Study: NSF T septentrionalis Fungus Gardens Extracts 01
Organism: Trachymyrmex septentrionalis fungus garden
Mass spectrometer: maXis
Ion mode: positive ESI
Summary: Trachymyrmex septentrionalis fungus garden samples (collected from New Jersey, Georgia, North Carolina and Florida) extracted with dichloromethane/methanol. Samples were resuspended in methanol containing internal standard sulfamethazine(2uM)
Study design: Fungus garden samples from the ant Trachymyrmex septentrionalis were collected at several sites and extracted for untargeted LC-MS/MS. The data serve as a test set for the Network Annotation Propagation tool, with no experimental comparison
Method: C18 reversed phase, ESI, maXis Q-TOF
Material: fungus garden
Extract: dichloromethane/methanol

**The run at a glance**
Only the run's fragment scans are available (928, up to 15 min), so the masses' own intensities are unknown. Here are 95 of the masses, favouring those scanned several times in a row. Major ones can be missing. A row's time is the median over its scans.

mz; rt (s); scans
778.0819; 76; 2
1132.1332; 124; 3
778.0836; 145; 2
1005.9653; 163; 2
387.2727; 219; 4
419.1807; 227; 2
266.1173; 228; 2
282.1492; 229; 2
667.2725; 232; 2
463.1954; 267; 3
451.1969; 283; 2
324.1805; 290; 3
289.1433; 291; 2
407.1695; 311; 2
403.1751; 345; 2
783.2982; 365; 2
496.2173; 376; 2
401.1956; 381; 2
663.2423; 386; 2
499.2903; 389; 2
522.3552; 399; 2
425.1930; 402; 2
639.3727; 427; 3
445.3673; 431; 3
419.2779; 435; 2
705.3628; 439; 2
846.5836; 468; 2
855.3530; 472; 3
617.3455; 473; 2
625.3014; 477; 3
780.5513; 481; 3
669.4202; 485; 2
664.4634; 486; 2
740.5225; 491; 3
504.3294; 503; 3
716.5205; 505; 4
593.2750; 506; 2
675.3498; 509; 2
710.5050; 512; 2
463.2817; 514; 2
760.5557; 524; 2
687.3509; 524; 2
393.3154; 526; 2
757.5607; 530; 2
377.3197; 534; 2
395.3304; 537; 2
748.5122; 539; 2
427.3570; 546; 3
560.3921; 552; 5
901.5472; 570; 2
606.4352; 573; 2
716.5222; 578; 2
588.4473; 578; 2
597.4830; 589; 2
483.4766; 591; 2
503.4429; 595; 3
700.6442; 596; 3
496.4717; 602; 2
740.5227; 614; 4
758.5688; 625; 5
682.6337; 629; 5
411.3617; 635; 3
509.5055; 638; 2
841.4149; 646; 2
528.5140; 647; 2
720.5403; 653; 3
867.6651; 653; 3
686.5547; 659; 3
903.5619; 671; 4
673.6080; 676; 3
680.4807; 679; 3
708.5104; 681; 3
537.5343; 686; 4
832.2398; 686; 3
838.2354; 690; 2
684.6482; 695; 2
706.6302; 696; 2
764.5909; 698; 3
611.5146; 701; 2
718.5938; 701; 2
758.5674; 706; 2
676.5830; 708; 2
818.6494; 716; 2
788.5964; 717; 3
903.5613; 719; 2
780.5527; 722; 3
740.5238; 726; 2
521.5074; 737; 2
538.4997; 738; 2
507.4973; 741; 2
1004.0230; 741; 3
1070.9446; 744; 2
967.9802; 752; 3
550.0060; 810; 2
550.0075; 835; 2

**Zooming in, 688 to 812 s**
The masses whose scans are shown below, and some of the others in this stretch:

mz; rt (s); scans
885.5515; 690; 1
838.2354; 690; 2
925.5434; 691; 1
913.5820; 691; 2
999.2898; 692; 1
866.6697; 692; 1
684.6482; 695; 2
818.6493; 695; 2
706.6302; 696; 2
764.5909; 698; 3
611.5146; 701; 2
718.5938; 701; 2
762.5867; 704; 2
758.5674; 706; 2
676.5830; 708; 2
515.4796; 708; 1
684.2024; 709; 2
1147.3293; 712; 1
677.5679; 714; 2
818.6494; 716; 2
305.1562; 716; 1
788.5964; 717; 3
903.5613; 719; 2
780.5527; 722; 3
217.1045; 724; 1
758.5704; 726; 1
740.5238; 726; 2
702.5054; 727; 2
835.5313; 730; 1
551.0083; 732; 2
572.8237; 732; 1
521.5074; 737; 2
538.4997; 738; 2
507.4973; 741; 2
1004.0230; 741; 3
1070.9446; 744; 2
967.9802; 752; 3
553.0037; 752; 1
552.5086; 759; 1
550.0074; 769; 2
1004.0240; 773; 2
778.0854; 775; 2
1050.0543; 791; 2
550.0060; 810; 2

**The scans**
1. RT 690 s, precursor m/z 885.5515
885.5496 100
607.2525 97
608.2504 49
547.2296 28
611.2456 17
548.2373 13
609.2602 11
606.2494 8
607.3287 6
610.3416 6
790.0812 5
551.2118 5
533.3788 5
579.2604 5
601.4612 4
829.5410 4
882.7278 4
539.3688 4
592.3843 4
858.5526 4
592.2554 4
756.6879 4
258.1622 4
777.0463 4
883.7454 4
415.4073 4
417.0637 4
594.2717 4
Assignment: C55H73N4O6+; most likely C55H72N4O6 as [M+H]+. No structure assigned.

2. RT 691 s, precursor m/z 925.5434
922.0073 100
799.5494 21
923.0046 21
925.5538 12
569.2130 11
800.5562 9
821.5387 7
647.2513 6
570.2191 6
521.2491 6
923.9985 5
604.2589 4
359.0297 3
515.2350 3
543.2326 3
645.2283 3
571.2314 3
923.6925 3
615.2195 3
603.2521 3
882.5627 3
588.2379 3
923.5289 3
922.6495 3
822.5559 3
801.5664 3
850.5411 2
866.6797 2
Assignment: Ion formula probably C55H74N4NaO7+. Much of the strong signal is not assigned to this ion.

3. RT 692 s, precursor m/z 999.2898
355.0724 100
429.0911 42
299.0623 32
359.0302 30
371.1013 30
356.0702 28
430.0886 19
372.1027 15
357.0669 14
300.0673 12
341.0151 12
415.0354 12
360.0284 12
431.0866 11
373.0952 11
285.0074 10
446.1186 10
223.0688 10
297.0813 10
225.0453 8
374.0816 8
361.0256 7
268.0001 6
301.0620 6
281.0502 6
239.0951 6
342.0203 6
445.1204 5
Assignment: Likely siloxane background ion. Estimated probability 0.95.

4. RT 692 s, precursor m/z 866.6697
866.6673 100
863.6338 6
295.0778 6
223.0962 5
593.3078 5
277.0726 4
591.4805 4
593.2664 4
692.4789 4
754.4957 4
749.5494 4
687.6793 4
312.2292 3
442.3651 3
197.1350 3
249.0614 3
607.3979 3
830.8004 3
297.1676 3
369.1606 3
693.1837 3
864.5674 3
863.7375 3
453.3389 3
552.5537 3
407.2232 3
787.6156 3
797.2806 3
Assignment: Ion formula probably C48H93NNaO10+. Another ion of the same compound would help confirm this.

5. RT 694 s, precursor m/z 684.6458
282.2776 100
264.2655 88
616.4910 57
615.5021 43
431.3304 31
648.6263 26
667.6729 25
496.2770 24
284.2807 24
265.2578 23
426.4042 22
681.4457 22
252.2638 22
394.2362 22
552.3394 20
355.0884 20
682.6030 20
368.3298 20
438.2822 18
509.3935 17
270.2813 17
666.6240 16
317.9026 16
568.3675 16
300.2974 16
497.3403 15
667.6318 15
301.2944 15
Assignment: Ion formula probably C42H86NO5+. A better scan would help confirm this. Much of the strong signal is not assigned to this ion.

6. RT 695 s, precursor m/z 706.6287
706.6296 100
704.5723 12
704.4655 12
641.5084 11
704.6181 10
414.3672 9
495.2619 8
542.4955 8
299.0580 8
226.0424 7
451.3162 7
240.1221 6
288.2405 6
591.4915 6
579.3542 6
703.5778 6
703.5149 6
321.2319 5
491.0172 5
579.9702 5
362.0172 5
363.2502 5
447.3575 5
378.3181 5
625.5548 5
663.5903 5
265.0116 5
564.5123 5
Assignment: Ion formula probably C42H85NNaO5+. Another ion of the same compound would help confirm this.

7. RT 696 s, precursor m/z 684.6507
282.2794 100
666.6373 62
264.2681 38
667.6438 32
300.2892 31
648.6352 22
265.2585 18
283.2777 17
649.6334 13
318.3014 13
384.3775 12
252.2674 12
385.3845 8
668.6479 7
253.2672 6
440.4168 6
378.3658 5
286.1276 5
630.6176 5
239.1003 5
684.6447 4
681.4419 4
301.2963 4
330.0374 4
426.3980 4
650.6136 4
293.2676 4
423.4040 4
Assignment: C42H86NO5+; most likely C42H85NO5 as [M+H]+. No structure assigned. Estimated probability 0.94. Likely class: Sphingolipids.
Peak formulas, by exact mass:
- m/z 684.6447 precursor
- m/z 666.6373 C42H84NO4+ (H2O lost)
- m/z 630.6176 C42H80NO2+ (3 H2O lost)
- m/z 318.3014 C18H40NO3+
- m/z 300.2892 C18H38NO2+
- m/z 282.2794 C18H36NO+
- m/z 264.2681 C18H34N+
- m/z 252.2674 C17H34N+

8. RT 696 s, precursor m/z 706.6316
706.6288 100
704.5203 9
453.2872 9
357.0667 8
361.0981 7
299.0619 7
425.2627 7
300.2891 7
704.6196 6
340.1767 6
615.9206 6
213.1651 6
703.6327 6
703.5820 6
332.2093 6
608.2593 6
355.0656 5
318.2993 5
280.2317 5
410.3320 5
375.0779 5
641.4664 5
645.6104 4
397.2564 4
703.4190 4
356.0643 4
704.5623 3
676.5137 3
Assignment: Appears at about the same time as scan 7, and the two masses fit one molecule, C42H85NO5, as [M+H]+ there and [M+Na]+ here. The ion is then C42H85NNaO5+.

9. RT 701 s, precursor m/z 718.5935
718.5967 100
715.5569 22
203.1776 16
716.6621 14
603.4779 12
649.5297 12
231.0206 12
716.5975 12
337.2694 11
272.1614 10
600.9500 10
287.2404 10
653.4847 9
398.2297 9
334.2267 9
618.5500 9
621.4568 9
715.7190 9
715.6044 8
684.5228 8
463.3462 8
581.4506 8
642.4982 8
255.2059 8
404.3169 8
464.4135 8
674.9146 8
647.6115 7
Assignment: Ion formula probably C42H81NNaO6+. Another ion of the same compound would help confirm this.

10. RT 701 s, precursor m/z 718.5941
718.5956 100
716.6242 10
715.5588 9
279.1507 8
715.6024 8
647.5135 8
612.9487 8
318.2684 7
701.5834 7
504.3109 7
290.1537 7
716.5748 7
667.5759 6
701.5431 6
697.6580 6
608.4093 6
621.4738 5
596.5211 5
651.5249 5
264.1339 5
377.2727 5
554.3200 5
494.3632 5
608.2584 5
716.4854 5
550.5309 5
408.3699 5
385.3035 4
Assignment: Ion formula probably C42H81NNaO6+. Another ion of the same compound would help confirm this.

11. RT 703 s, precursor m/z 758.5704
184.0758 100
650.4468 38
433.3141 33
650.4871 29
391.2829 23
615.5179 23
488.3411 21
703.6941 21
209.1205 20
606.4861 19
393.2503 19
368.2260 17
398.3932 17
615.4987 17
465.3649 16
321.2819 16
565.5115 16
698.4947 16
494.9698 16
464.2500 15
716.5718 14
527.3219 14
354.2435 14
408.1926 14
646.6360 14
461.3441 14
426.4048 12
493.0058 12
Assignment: Likely the lipid PC 34:2 (C42H80NO8P, [M+H]+).

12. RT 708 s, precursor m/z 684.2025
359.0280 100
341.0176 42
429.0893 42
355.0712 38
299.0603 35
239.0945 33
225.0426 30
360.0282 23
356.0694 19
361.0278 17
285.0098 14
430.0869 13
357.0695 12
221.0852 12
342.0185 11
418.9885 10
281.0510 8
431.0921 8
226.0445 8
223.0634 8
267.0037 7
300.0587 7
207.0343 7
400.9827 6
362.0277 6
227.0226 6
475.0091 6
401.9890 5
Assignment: Likely siloxane background ion. Estimated probability 0.95.

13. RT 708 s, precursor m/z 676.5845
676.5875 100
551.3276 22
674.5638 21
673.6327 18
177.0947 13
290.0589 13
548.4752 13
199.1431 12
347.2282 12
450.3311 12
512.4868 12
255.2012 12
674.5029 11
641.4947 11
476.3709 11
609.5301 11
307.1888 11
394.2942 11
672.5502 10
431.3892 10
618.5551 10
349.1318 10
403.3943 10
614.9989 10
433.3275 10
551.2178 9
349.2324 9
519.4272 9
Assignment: Composition C40H79NNaO5+; not identified further. Another ion of the same compound would help confirm this.

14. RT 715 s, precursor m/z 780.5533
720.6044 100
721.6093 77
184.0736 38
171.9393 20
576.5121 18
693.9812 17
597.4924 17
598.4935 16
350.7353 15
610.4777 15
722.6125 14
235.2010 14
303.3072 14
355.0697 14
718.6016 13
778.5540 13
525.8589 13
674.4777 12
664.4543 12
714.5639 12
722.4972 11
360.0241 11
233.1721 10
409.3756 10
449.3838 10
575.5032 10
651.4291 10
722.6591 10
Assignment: Ion formula probably C44H79NO8P+. Much of the strong signal is not assigned to this ion.

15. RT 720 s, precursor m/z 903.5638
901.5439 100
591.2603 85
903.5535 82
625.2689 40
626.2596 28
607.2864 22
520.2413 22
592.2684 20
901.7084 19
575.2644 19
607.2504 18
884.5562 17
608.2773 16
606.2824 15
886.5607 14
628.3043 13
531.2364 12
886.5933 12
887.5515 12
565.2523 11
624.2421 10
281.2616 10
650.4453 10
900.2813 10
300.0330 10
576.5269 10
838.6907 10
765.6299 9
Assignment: Ion formula probably C55H75N4O7+. A better scan would help confirm this.

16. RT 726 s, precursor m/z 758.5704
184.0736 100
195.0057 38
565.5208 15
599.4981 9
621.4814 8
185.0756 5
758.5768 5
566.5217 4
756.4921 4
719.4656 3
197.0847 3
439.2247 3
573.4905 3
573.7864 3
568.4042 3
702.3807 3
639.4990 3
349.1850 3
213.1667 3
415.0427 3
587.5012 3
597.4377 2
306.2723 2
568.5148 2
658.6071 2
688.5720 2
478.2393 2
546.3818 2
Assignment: [M+H]+ of PC 34:2, C42H80NO8P (rule-based lipid annotation).
Peak formulas, by exact mass:
- m/z 758.5768 precursor
- m/z 195.0057 C5H8O6P+
- m/z 184.0736 C5H15NO4P+

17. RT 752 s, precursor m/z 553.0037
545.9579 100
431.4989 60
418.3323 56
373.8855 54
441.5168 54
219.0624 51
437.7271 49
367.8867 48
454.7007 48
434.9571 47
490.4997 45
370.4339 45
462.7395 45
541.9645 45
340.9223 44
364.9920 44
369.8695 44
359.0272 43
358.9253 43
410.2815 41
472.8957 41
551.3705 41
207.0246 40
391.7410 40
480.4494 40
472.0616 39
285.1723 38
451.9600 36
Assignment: Likely inorganic or metal-containing ion. Estimated probability 0.65.

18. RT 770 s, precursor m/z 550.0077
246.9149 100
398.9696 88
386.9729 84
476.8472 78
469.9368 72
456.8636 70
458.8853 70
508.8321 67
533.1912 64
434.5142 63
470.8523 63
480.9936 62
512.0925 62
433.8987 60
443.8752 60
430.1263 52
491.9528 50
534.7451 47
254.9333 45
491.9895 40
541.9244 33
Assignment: Likely inorganic or metal-containing ion. Estimated probability 0.65.

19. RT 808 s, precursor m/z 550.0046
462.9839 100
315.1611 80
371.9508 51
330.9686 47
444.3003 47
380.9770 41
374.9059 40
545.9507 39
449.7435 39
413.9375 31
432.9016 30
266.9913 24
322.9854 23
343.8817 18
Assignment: Likely inorganic or metal-containing ion. Estimated probability 0.65.

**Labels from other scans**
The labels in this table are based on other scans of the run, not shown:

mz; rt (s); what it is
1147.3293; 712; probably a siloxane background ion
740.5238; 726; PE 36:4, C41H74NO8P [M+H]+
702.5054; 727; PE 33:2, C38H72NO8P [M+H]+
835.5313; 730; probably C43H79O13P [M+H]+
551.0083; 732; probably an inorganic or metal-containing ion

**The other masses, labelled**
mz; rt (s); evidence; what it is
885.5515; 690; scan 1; probably C55H72N4O6 [M+H]+
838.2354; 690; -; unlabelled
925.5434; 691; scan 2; tentatively C55H74N4NaO7+ (the spectrum may be mixed)
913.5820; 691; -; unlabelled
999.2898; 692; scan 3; probably a siloxane background ion
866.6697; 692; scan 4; tentatively C48H93NNaO10+
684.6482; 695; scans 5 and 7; probably C42H85NO5 [M+H]+
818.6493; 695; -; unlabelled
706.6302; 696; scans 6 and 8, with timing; probably [M+Na]+ of the molecule that gives 684.6482 (C42H85NO5)
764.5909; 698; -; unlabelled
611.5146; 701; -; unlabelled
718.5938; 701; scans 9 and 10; tentatively C42H81NNaO6+
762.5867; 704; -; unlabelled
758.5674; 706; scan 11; likely PC 34:2, C42H80NO8P [M+H]+
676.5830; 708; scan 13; probably C40H79NNaO5+
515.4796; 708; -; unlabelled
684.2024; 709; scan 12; probably a siloxane background ion
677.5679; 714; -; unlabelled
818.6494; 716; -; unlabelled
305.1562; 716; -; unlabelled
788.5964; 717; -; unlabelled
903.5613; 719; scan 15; tentatively C55H75N4O7+
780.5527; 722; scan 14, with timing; tentatively C44H79NO8P+ (the spectrum may be mixed), though it may just be [M+Na]+ of the molecule that gives 758.5704 (PC 34:2)
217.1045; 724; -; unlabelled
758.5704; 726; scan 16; PC 34:2, C42H80NO8P [M+H]+
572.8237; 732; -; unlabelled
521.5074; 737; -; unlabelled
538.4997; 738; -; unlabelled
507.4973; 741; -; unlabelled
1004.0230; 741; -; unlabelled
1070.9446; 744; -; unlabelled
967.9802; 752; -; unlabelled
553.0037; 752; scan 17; probably an inorganic or metal-containing ion
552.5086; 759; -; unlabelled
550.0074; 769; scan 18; probably an inorganic or metal-containing ion
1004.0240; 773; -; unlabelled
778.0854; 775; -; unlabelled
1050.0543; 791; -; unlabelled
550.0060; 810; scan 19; probably an inorganic or metal-containing ion

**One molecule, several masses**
- At 695 s, 2 masses probably come from one molecule, C42H85NO5: 684.6482 [M+H]+ and 706.6302 [M+Na]+.